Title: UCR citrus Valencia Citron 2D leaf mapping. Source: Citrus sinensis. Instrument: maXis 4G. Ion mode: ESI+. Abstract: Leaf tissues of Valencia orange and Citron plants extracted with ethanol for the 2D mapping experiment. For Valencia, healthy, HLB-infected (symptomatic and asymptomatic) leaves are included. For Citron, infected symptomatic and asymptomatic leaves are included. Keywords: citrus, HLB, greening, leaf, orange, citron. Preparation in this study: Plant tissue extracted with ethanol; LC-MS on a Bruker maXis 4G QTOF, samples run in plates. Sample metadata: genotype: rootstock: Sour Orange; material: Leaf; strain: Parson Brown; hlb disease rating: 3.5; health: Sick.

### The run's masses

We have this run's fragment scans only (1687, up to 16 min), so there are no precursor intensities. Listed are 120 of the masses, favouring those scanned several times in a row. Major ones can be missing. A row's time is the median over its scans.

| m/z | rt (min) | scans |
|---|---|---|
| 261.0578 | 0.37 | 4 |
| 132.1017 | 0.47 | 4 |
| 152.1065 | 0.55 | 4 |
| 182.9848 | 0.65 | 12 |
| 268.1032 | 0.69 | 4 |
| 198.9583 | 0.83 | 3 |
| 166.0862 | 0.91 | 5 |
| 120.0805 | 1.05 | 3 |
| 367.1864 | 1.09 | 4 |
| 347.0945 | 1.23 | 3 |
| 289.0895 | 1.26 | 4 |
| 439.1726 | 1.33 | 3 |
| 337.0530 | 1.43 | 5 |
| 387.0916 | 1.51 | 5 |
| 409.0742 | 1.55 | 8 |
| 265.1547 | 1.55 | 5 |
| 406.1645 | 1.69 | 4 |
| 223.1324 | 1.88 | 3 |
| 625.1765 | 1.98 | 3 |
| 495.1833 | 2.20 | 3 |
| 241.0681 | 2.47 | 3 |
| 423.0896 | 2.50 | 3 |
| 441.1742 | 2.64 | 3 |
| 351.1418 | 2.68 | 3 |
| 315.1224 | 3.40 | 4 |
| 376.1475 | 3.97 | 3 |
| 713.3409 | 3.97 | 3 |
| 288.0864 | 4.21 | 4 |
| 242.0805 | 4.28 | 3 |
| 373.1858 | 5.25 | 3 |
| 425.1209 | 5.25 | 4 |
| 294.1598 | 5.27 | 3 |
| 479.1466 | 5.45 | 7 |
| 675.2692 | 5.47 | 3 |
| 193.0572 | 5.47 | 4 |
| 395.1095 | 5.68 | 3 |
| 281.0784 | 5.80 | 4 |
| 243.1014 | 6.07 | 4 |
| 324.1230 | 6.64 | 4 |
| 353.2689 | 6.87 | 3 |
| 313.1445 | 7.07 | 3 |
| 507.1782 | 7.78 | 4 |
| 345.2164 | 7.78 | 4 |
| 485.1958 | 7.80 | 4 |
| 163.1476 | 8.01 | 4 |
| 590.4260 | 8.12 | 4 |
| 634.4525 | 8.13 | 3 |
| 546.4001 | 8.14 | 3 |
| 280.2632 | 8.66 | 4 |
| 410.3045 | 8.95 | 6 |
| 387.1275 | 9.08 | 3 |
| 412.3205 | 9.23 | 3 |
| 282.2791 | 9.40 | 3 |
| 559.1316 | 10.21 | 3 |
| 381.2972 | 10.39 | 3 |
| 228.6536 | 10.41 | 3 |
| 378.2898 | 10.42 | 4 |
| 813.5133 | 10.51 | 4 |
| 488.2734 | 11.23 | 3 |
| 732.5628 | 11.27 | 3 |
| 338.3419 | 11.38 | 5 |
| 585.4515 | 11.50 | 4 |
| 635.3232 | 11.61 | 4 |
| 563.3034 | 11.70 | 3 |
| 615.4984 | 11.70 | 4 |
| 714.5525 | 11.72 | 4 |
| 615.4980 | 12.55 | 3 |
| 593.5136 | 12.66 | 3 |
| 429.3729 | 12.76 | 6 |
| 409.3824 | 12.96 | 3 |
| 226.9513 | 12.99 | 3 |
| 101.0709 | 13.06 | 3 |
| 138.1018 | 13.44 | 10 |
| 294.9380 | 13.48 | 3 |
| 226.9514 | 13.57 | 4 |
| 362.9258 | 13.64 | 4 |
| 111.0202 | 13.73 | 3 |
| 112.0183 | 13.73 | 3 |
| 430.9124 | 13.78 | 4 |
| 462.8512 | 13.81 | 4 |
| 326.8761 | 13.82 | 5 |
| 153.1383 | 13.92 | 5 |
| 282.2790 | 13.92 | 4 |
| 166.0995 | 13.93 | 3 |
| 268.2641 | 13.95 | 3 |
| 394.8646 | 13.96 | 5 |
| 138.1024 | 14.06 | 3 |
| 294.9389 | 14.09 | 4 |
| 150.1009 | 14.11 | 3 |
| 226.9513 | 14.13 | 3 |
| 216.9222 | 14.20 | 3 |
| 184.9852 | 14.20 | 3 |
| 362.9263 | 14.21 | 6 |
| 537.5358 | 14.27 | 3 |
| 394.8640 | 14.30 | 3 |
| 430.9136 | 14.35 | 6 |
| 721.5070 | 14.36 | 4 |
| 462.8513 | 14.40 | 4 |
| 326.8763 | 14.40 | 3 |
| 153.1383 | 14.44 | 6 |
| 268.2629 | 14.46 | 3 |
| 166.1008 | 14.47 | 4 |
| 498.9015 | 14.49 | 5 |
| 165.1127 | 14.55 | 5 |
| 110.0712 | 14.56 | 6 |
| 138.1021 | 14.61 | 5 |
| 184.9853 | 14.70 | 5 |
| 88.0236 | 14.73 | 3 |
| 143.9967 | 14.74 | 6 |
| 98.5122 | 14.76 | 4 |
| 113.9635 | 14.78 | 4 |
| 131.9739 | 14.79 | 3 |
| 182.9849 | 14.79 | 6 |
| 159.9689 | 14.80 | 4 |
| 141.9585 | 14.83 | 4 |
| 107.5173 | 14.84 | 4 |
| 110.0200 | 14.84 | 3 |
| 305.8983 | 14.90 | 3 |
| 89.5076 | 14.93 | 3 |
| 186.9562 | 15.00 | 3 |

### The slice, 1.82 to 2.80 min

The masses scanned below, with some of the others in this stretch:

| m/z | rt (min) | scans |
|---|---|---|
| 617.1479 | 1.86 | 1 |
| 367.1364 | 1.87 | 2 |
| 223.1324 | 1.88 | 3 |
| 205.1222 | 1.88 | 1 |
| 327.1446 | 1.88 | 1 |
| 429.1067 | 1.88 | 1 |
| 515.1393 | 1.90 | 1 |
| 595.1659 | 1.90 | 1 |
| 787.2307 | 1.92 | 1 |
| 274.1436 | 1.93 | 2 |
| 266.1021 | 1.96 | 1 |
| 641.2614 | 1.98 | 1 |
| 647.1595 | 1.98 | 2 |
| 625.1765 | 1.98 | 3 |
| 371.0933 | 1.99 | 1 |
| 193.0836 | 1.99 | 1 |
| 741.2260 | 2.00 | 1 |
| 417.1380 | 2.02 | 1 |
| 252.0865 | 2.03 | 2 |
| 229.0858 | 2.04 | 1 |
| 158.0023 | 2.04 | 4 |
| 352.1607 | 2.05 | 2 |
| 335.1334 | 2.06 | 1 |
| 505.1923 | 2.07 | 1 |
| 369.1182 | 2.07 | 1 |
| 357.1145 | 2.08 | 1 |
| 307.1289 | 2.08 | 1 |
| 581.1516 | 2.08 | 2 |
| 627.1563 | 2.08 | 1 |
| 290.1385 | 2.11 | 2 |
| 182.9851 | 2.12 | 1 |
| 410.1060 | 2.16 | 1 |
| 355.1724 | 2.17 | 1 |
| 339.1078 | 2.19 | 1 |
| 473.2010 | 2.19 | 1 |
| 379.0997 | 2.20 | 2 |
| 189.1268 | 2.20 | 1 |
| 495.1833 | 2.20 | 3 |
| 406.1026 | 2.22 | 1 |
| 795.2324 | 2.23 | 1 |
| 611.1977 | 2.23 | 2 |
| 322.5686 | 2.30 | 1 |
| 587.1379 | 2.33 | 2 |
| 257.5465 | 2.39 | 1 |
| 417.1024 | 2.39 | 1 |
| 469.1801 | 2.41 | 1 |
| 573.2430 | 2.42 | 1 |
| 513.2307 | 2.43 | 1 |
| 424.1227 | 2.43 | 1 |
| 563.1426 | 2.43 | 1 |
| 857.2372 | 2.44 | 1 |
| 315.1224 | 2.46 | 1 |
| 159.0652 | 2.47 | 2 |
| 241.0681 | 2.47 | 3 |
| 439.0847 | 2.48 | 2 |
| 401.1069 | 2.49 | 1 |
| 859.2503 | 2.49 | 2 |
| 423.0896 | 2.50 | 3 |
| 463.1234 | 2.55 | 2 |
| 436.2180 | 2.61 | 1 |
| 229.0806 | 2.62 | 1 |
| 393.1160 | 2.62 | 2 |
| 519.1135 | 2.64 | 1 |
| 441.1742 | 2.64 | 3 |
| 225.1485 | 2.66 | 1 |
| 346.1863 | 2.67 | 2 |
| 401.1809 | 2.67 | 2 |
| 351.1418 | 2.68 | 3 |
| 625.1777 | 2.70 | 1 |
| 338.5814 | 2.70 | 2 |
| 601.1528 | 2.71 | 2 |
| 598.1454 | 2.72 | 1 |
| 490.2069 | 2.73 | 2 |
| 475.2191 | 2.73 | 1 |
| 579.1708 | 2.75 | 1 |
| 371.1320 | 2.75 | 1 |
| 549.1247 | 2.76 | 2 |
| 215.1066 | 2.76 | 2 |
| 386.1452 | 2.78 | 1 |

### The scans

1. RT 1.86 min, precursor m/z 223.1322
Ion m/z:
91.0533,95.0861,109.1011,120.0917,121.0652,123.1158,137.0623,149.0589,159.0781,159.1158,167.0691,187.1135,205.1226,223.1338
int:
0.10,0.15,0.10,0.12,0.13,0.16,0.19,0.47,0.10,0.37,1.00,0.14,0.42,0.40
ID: Composition C13H19O3+; not identified further. (p = 0.96)

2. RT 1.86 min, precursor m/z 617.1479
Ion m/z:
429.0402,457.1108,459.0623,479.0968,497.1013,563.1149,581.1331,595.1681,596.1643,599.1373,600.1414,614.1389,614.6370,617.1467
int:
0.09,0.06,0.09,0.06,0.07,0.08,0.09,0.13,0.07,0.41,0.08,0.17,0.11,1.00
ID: Precursor loses H2O to 599.1373, 3 H2O to 563.1149. Fragments: 599.1373 C27H28NaO14+, 429.0402 C18H14NaO11+. Tentative composition C27H30NaO15+. (p = 0.87).
Structure candidates for C27H30O15 [M+Na]+, most likely first: Vicenin 2, O=c1cc(-c2ccc(O)cc2)oc2c(C3OC(CO)C(O)C(O)C3O)c(O)c(C3OC(CO)C(O)C(O)C3O)c(O)c12 (14%) | O=c1c(-c2ccc(O)cc2)coc2c(C3OC(CO)C(O)C(O)C3O)c(O)c(C3OC(CO)C(O)C(O)C3O)c(O)c12 (5%) | something else (81%)

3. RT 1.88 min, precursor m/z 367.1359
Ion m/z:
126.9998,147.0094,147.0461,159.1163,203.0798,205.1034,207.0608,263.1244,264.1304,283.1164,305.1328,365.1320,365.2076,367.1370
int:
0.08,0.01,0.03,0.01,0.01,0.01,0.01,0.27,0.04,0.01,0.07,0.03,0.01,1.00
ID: Composition C16H24NaO8+; not identified further. A better scan would help confirm this. (p = 0.91)

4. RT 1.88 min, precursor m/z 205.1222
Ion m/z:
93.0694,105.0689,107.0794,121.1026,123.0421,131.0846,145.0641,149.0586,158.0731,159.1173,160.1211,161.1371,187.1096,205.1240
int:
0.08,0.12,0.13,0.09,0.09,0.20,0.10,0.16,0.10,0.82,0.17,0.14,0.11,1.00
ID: Fragments: 159.1173 C12H15+, 149.0586 C9H9O2+, 145.0641 C10H9O+, 131.0846 C10H11+, 105.0689 C8H9+, 93.0694 C7H9+. Composition C13H17O2+; not identified further. (p = 1.00)

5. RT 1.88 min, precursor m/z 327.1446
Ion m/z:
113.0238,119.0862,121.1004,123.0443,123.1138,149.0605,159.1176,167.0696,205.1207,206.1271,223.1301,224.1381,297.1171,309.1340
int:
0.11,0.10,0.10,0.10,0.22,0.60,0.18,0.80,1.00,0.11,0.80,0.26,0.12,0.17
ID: Precursor loses H2O to 309.1340. Assigned product ions: 205.1207 C13H17O2+, 167.0696 C9H11O3+. Tentative composition C16H23O7+. (p = 0.74)

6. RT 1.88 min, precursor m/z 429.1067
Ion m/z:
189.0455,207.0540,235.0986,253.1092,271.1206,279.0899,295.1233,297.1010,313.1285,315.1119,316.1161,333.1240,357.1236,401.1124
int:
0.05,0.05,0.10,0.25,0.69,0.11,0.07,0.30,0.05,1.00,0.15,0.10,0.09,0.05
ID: Formula candidates: C16H21N4O8S+ 0.08. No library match.

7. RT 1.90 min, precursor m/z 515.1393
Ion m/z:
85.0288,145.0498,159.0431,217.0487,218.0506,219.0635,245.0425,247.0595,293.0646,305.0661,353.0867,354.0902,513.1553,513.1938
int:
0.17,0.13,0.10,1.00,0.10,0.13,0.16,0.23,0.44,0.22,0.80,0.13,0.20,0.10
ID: Precursor loses C6H10O5 to 353.0867. Fragment formulas: 353.0867 C16H17O9+, 293.0646 C14H13O7+, 247.0595 C13H11O5+, 217.0487 C12H9O4+. C22H27O14+; most likely C22H26O14 as [M+H]+. No structure assigned. (p = 0.72)

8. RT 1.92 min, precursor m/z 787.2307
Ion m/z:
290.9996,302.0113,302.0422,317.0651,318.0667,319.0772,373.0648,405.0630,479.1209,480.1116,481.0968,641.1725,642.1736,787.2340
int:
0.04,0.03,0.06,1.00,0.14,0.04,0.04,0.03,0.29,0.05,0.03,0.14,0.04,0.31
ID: Precursor loses C6H10O4 to 641.1725. Assigned ions: 641.1725 C28H33O17+, 317.0651 C16H13O7+, 290.9996 C9H7O11+. C34H43O21+; most likely C34H42O21 as [M+H]+. No structure assigned. (p = 0.82). Class: Flavonoids.
Structure candidates for C34H42O21 [M+H]+, most likely first: COc1ccc(-c2oc3cc(OC4OC(CO)C(O)C(O)C4O)cc(O)c3c(=O)c2OC2OC(COC3OC(C)C(O)C(O)C3O)C(O)C(O)C2O)cc1O (6%) | COc1cc(-c2oc3cc(OC4OC(CO)C(O)C(O)C4O)cc(O)c3c(=O)c2OC2OC(COC3OC(C)C(O)C(O)C3O)C(O)C(O)C2O)ccc1O (5%) | COc1cc(-c2oc3cc(OC4OC(COC5OC(C)C(O)C(O)C5O)C(O)C(O)C4O)cc(O)c3c(=O)c2OC2OC(CO)C(O)C(O)C2O)ccc1O (5%) | something else (84%)

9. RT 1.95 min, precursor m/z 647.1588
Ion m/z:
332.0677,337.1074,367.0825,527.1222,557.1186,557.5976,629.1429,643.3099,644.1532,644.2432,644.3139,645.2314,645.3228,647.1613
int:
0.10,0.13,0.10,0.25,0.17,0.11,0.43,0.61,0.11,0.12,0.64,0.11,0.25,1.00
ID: Tentative composition C28H32NaO16+.

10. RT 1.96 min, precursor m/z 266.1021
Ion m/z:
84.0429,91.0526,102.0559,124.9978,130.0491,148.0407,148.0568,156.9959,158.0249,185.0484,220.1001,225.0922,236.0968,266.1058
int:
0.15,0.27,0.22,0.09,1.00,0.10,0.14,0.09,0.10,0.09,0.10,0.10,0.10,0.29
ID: Fragments: 130.0491 C5H8NO3+, 102.0559 C4H8NO2+, 84.0429 C4H6NO+. C13H16NO5+; most likely C13H15NO5 as [M+H]+. No structure assigned. (p = 0.92). Class: Carboxylic acids and derivatives.
Structure candidates for C13H15NO5 [M+H]+, most likely first: N-Phenylacetylglutamic acid, O=C(O)CCC(NC(=O)Cc1ccccc1)C(=O)O (21%) | something else (79%)

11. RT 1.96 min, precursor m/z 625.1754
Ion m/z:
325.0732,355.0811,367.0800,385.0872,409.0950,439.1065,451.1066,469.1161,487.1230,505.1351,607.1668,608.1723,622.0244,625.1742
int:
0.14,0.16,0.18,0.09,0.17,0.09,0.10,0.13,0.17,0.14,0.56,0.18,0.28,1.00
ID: Precursor loses H2O to 607.1668. Composition C28H33O16+; not identified further. A better scan would help confirm this. (p = 0.97)

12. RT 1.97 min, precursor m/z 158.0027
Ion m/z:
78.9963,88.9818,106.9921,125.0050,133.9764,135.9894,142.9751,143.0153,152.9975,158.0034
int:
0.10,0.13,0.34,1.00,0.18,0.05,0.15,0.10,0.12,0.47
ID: Likely inorganic or metal-containing ion. A better scan would help confirm this. (p = 0.77)

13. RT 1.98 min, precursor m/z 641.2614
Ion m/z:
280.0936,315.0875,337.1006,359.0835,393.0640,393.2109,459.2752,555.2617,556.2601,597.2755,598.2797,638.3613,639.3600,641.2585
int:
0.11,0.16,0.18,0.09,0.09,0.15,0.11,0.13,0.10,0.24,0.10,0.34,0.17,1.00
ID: Precursor loses C3H2O3 to 555.2617. Formula: undetermined. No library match.

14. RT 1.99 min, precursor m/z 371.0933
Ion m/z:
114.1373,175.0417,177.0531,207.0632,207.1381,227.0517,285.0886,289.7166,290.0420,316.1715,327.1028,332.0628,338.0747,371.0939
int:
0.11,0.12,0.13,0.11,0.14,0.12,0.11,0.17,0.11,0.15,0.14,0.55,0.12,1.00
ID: Precursor loses CO2 to 327.1028. Tentative composition C14H20NaO10+. A better scan would help confirm this.

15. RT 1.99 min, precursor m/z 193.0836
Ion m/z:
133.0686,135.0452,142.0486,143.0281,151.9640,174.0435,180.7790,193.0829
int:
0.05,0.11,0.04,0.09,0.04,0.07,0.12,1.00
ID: Composition C9H14NaO3+; not identified further. Another ion of the same compound would help confirm this.

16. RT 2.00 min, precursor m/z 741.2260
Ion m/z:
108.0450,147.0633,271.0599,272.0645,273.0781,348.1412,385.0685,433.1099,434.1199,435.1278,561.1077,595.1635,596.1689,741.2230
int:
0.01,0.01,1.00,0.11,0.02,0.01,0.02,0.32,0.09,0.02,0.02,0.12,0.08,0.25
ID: Assigned ions: 433.1099 C21H21O10+, 271.0599 C15H11O5+. Composition C33H41O19+; not identified further. (p = 1.00).
Structure candidates, most likely first: Pelargonidin 3-robinobioside-5-glucoside, CC1OC(OCC2OC(Oc3cc4c(OC5OC(CO)C(O)C(O)C5O)cc(O)cc4[o+]c3-c3ccc(O)cc3)C(O)C(O)C2O)C(O)C(O)C1O as [M]+ (15%) | CC1OC(OC2C(Oc3cc(O)c4c(=O)cc(-c5ccc(OC6OC(CO)C(O)C(O)C6O)cc5)oc4c3)OC(CO)C(O)C2O)C(O)C(O)C1O as [M+H]+ (6%) | CC1OC(OCC2OC(Oc3cc4c(O)cc(OC5OC(CO)C(O)C(O)C5O)cc4[o+]c3-c3ccc(O)cc3)C(O)C(O)C2O)C(O)C(O)C1O as [M]+ (3%) | something else (76%)

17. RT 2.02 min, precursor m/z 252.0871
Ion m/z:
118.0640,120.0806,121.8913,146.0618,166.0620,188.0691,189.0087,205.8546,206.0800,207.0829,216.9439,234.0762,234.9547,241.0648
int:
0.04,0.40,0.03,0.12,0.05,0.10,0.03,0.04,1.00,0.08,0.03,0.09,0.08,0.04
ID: Precursor loses CH2O2 to 206.0800. Peaks explained: 206.0800 C11H12NO3+, 120.0806 C8H10N+. [M+H]+ of C12H13NO5, probably n-carboxyacetyl-d-phenylalanine, O=C(O)CC(=O)NC(Cc1ccccc1)C(=O)O. (p = 0.71).
Structure candidates for C12H13NO5 [M+H]+, most likely first: n-carboxyacetyl-d-phenylalanine, O=C(O)CC(=O)NC(Cc1ccccc1)C(=O)O (71%) | something else (29%)

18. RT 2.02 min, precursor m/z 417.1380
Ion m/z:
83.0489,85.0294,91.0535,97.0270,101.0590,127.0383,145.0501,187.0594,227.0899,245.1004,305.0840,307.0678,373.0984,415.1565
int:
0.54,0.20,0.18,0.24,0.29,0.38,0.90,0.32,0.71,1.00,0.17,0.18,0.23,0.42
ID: By mass alone: 85.0294 C4H5O2+. Formula: undetermined. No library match.

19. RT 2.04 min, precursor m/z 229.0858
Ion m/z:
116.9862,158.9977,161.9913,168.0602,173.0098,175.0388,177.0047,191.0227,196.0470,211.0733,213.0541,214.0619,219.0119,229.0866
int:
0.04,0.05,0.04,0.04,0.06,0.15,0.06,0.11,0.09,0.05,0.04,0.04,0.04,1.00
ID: Fragments: 213.0541 C13H9O3+, 211.0733 C14H11O2+, 175.0388 C10H7O3+. Tentative composition C14H13O3+.

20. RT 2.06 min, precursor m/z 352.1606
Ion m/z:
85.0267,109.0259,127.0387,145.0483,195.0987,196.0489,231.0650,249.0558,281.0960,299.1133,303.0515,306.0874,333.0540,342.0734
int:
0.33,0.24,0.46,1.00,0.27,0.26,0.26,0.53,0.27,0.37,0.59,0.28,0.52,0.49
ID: Composition C14H26NO9+; not identified further. A better scan would help confirm this. Much of the strong signal is not assigned to this ion.

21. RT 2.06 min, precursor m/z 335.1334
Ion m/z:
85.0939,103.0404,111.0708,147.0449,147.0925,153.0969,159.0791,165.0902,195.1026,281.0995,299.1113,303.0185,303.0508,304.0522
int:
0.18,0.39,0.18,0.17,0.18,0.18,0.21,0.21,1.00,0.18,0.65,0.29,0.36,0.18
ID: Precursor loses 2 H2O to 299.1113, 3 H2O to 281.0995. Tentative composition C14H23O9+. Another ion of the same compound would help confirm this. Much of the strong signal is not assigned to this ion.

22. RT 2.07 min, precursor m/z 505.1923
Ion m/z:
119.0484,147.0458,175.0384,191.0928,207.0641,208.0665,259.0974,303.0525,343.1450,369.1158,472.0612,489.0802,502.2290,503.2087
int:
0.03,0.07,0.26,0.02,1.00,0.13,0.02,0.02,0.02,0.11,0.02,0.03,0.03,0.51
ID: Fragment formulas: 369.1158 C17H21O9+, 207.0641 C11H11O4+, 175.0384 C10H7O3+. Tentatively COc1cc(C=CC(=O)OCC2OC(OCC(O)C(C)(O)CO)C(O)C(O)C2O)cc(OC)c1O or a related isomer (C22H32O13, [M+H]+). (p = 0.50).
Structure candidates for C22H32O13 [M+H]+, most likely first: COc1cc(C=CC(=O)OCC2OC(OCC(O)C(C)(O)CO)C(O)C(O)C2O)cc(OC)c1O (25%) | COc1cc(C=CC(=O)OCC2OC(OCC(C)(O)C(O)CO)C(O)C(O)C2O)cc(OC)c1O (10%) | something else (65%)

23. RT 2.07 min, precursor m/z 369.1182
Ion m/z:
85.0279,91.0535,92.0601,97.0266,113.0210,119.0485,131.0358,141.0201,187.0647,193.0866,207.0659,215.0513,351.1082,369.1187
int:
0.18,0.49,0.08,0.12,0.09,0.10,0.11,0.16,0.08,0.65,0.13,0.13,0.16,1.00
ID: Precursor loses H2O to 351.1082, C6H10O5 to 207.0659, C6H8O6 to 193.0866. Fragments: 193.0866 C11H13O3+, 91.0535 C7H7+. Tentative composition C17H21O9+. (p = 0.84)

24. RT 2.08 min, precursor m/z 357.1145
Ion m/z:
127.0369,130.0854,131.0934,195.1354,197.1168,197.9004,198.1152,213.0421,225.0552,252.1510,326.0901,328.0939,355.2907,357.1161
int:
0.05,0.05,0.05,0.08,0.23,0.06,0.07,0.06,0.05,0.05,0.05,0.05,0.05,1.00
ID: Composition C14H22NaO9+; not identified further. A better scan would help confirm this.

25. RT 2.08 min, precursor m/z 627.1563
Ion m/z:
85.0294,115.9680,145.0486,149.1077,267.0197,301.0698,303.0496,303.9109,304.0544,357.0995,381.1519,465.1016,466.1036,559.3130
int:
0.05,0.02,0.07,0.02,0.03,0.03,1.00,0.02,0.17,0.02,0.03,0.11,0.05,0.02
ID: Fragments: 465.1016 C21H21O12+, 303.0496 C15H11O7+, 145.0486 C6H9O4+. C27H31O17+; most likely C27H30O17 as [M+H]+. No structure assigned. (p = 0.90). Class: Flavonoids.
Structure candidates for C27H30O17 [M+H]+, most likely first: q-Gal-glu, O=c1c(OC2OC(CO)C(O)C(O)C2O)c(-c2ccc(O)c(O)c2)oc2cc(OC3OC(CO)C(O)C(O)C3O)cc(O)c12 (41%) | Quercetin-3,4'-O-di-beta-glucoside, O=c1c(OC2OC(CO)C(O)C(O)C2O)c(-c2ccc(OC3OC(CO)C(O)C(O)C3O)c(O)c2)oc2cc(O)cc(O)c12 (8%) | Linocinamarin, O=c1c(OC2OC(CO)C(O)C(O)C2O)c(-c2ccc(O)cc2)oc2c(OC3OC(CO)C(O)C(O)C3O)c(O)cc(O)c12 (7%) | Quercetin 3-gentiobioside, O=c1c(OC2OC(COC3OC(CO)C(O)C(O)C3O)C(O)C(O)C2O)c(-c2ccc(O)c(O)c2)oc2cc(O)cc(O)c12 (4%) | something else (40%)

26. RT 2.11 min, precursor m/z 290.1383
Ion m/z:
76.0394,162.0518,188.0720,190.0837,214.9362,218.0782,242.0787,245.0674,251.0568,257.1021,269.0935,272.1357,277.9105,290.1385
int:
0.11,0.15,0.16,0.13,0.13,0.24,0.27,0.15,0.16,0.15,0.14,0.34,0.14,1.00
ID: Composition C16H20NO4+; not identified further. A better scan would help confirm this.

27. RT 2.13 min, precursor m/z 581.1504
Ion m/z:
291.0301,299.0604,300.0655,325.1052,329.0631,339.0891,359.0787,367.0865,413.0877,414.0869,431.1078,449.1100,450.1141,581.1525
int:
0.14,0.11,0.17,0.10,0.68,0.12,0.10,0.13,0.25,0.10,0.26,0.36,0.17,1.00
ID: Assigned product ions: 449.1100 C21H21O11+, 413.0877 C21H17O9+, 367.0865 C13H19O12+, 329.0631 C17H13O7+, 325.1052 C19H17O5+, 299.0604 C9H15O11+. Composition C26H29O15+; not identified further. (p = 0.98)

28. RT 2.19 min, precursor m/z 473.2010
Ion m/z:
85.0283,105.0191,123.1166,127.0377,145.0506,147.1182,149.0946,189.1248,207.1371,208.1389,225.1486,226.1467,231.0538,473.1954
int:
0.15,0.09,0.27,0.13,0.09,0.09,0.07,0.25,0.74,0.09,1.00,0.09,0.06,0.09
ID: Assigned ions: 225.1486 C13H21O3+, 207.1371 C13H19O2+, 145.0506 C6H9O4+, 127.0377 C6H7O3+, 123.1166 C9H15+, 85.0283 C4H5O2+. C22H33O11+; most likely C22H32O11 as [M+H]+. No structure assigned. (p = 0.94)

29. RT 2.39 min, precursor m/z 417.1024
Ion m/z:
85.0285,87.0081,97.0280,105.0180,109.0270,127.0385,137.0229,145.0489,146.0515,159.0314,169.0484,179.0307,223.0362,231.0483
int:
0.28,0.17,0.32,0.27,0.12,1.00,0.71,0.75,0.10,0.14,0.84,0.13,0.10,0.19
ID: C17H21O12+; most likely C17H20O12 as [M+H]+. No structure assigned. (p = 0.94)

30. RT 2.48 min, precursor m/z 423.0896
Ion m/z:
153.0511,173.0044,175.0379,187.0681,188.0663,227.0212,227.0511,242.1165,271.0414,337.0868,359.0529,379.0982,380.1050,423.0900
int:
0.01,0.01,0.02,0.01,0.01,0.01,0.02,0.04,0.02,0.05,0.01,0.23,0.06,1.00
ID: Peaks explained: 379.0982 C16H20NaO9+, 337.0868 C14H18NaO8+, 271.0414 C9H12NaO8+, 227.0511 C8H12NaO6+. C17H20NaO11+; most likely C17H20O11 as [M+Na]+. No structure assigned. (p = 0.91)

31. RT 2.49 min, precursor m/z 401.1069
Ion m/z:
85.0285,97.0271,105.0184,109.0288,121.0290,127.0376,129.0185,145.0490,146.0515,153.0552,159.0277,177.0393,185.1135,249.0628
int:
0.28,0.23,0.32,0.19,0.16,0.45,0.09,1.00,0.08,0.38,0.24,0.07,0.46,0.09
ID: Elutes with scan 30, and the two masses fit one molecule, C17H20O11, as [M+Na]+ there and [M+H]+ here. The ion is then C17H21O11+.
Structure candidates for C17H20O11 [M+H]+, most likely first: COC(=O)c1ccccc1OC1OC(COC(=O)CC(=O)O)C(O)C(O)C1O (in silico) (18%) | something else (82%)

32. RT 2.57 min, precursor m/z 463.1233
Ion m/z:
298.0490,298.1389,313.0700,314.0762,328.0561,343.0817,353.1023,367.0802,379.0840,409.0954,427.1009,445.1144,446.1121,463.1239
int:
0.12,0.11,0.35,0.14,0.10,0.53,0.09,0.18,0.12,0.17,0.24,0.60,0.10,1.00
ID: Composition C22H23O11+; not identified further. (p = 1.00)

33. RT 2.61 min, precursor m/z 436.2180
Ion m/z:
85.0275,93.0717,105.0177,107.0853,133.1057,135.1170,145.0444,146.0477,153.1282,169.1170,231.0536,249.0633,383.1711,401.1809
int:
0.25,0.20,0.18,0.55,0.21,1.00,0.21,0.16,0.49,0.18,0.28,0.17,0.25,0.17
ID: Composition C19H34NO10+; not identified further. (p = 0.92)

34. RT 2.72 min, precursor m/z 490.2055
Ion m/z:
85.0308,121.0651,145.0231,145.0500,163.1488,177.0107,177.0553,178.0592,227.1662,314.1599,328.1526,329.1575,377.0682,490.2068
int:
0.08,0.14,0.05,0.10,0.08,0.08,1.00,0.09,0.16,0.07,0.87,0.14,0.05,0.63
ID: Assigned ions: 328.1526 C19H22NO4+, 314.1599 C15H24NO6+, 177.0553 C10H9O3+, 163.1488 C12H19+, 145.0500 C6H9O4+, 121.0651 C8H9O+. C25H32NO9+; most likely C25H31NO9 as [M+H]+. No structure assigned. (p = 0.91)

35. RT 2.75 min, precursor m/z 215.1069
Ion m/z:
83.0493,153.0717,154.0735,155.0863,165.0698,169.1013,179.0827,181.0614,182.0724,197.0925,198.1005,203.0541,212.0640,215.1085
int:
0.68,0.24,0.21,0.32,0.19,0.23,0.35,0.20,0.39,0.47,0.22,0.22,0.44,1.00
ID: Precursor loses CH2O2 to 169.1013, C2H4O2 to 155.0863. Composition C14H15O2+; not identified further. A better scan would help confirm this.

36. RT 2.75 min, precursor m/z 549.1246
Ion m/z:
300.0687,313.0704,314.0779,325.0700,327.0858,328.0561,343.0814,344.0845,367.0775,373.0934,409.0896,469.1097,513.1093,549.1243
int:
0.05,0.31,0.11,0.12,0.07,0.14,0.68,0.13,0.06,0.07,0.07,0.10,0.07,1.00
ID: Fragment formulas: 343.0814 C18H15O7+, 325.0700 C18H13O6+, 313.0704 C17H13O6+. C25H25O14+; most likely C25H24O14 as [M+H]+. No structure assigned. (p = 0.97)

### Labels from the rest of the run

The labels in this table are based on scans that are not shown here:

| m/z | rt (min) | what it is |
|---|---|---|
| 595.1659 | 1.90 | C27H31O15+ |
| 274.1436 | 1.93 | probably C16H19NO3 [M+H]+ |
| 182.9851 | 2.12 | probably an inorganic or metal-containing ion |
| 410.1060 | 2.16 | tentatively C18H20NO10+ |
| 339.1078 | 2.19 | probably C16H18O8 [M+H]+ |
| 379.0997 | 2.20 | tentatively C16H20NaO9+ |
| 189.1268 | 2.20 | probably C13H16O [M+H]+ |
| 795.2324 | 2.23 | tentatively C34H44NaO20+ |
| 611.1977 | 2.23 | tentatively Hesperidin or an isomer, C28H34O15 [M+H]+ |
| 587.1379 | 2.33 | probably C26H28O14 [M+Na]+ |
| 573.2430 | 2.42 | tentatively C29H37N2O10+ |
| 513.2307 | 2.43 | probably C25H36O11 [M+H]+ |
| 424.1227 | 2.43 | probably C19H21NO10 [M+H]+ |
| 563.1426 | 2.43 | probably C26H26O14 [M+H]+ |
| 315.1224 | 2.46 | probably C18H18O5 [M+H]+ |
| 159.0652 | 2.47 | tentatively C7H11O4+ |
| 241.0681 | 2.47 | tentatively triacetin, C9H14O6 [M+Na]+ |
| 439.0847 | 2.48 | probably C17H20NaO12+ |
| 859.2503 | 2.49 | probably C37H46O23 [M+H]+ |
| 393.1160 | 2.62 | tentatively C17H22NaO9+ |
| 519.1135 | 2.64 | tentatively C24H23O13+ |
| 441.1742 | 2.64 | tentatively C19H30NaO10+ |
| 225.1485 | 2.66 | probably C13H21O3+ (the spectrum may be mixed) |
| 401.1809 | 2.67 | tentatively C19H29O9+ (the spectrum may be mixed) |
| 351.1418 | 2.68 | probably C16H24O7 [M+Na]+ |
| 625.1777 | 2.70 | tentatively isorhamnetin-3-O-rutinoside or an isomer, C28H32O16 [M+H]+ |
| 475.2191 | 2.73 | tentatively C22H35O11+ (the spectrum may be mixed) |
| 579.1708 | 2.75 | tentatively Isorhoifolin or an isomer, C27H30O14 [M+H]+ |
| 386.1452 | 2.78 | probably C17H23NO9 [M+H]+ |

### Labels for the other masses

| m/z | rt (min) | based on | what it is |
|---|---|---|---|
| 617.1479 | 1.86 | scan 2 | tentatively C27H30NaO15+ |
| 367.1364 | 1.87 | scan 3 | probably C16H24NaO8+ |
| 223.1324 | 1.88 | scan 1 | C13H19O3+ |
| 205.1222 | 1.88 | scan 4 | C13H17O2+ |
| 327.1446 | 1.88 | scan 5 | tentatively C16H23O7+ |
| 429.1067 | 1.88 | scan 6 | not assigned |
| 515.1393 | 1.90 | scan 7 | probably C22H26O14 [M+H]+ |
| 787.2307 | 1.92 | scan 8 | probably C34H42O21 [M+H]+ |
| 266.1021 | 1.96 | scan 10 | probably C13H15NO5 [M+H]+ |
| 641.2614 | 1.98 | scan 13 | not assigned |
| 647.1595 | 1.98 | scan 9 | tentatively C28H32NaO16+ |
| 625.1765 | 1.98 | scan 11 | probably C28H33O16+ |
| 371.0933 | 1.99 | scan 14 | tentatively C14H20NaO10+ |
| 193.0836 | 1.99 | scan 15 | probably C9H14NaO3+ |
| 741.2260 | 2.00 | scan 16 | C33H41O19+ |
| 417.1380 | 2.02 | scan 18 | not assigned |
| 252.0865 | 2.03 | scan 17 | likely n-carboxyacetyl-d-phenylalanine, C12H13NO5 [M+H]+ |
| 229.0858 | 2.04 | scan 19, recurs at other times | tentatively C14H13O3+ (perhaps background, or a peak's tail) |
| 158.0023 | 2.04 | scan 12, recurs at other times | probably an inorganic or metal-containing ion (perhaps background, or a peak's tail) |
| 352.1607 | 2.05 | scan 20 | probably C14H26NO9+ (the spectrum may be mixed) |
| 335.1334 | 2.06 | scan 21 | tentatively C14H23O9+ (the spectrum may be mixed) |
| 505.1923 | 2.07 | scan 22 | tentatively COc1cc(C=CC(=O)OCC2OC(OCC(O)C(C)(O)CO)C(O)C(O)C2O)cc(OC)c1O or an isomer, C22H32O13 [M+H]+ |
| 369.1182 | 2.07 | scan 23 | tentatively C17H21O9+ |
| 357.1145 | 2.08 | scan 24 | probably C14H22NaO9+ |
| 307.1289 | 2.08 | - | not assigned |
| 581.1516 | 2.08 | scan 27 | C26H29O15+ |
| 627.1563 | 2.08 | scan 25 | probably C27H30O17 [M+H]+ |
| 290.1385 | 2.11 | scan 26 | probably C16H20NO4+ |
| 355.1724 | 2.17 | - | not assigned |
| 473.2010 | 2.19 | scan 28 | probably C22H32O11 [M+H]+ |
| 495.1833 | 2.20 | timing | probably [M+Na]+ of the molecule that gives 473.2010 (C22H32O11) |
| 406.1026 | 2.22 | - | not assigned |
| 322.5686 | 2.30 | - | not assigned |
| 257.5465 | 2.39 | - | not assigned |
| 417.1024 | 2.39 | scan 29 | probably C17H20O12 [M+H]+ |
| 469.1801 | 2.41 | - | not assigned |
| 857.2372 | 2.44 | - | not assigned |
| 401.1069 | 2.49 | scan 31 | probably C17H20O11 [M+H]+ |
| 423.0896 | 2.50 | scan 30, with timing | probably [M+Na]+ of the molecule that gives 401.1069 (C17H20O11) |
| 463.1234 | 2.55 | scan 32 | C22H23O11+ |
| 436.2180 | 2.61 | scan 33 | C19H34NO10+ |
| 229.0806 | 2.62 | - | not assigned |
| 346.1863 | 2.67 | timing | probably [M+NH4]+ of the molecule that gives 351.1418 (C16H24O7) |
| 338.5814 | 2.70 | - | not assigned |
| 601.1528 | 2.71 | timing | probably [M+Na]+ of the molecule that gives 579.1708 (tentatively Isorhoifolin or an isomer) |
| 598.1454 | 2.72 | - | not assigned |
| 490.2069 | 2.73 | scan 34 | probably C25H31NO9 [M+H]+ |
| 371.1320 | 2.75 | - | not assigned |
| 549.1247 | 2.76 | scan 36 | probably C25H24O14 [M+H]+ |
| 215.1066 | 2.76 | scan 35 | probably C14H15O2+ |

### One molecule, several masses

- At 2.19 min, 2 masses probably come from one molecule, C22H32O11: 473.2010 [M+H]+ and 495.1833 [M+Na]+.
- At 2.49 min, 2 masses probably come from one molecule, C17H20O11: 401.1069 [M+H]+ and 423.0896 [M+Na]+.
- At 2.68 min, 2 masses probably come from one molecule, C16H24O7: 351.1418 [M+Na]+ and 346.1863 [M+NH4]+.
- At 2.75 min, 2 masses probably come from one molecule, tentatively Isorhoifolin or an isomer (C27H30O14): 579.1708 [M+H]+ and 601.1528 [M+Na]+.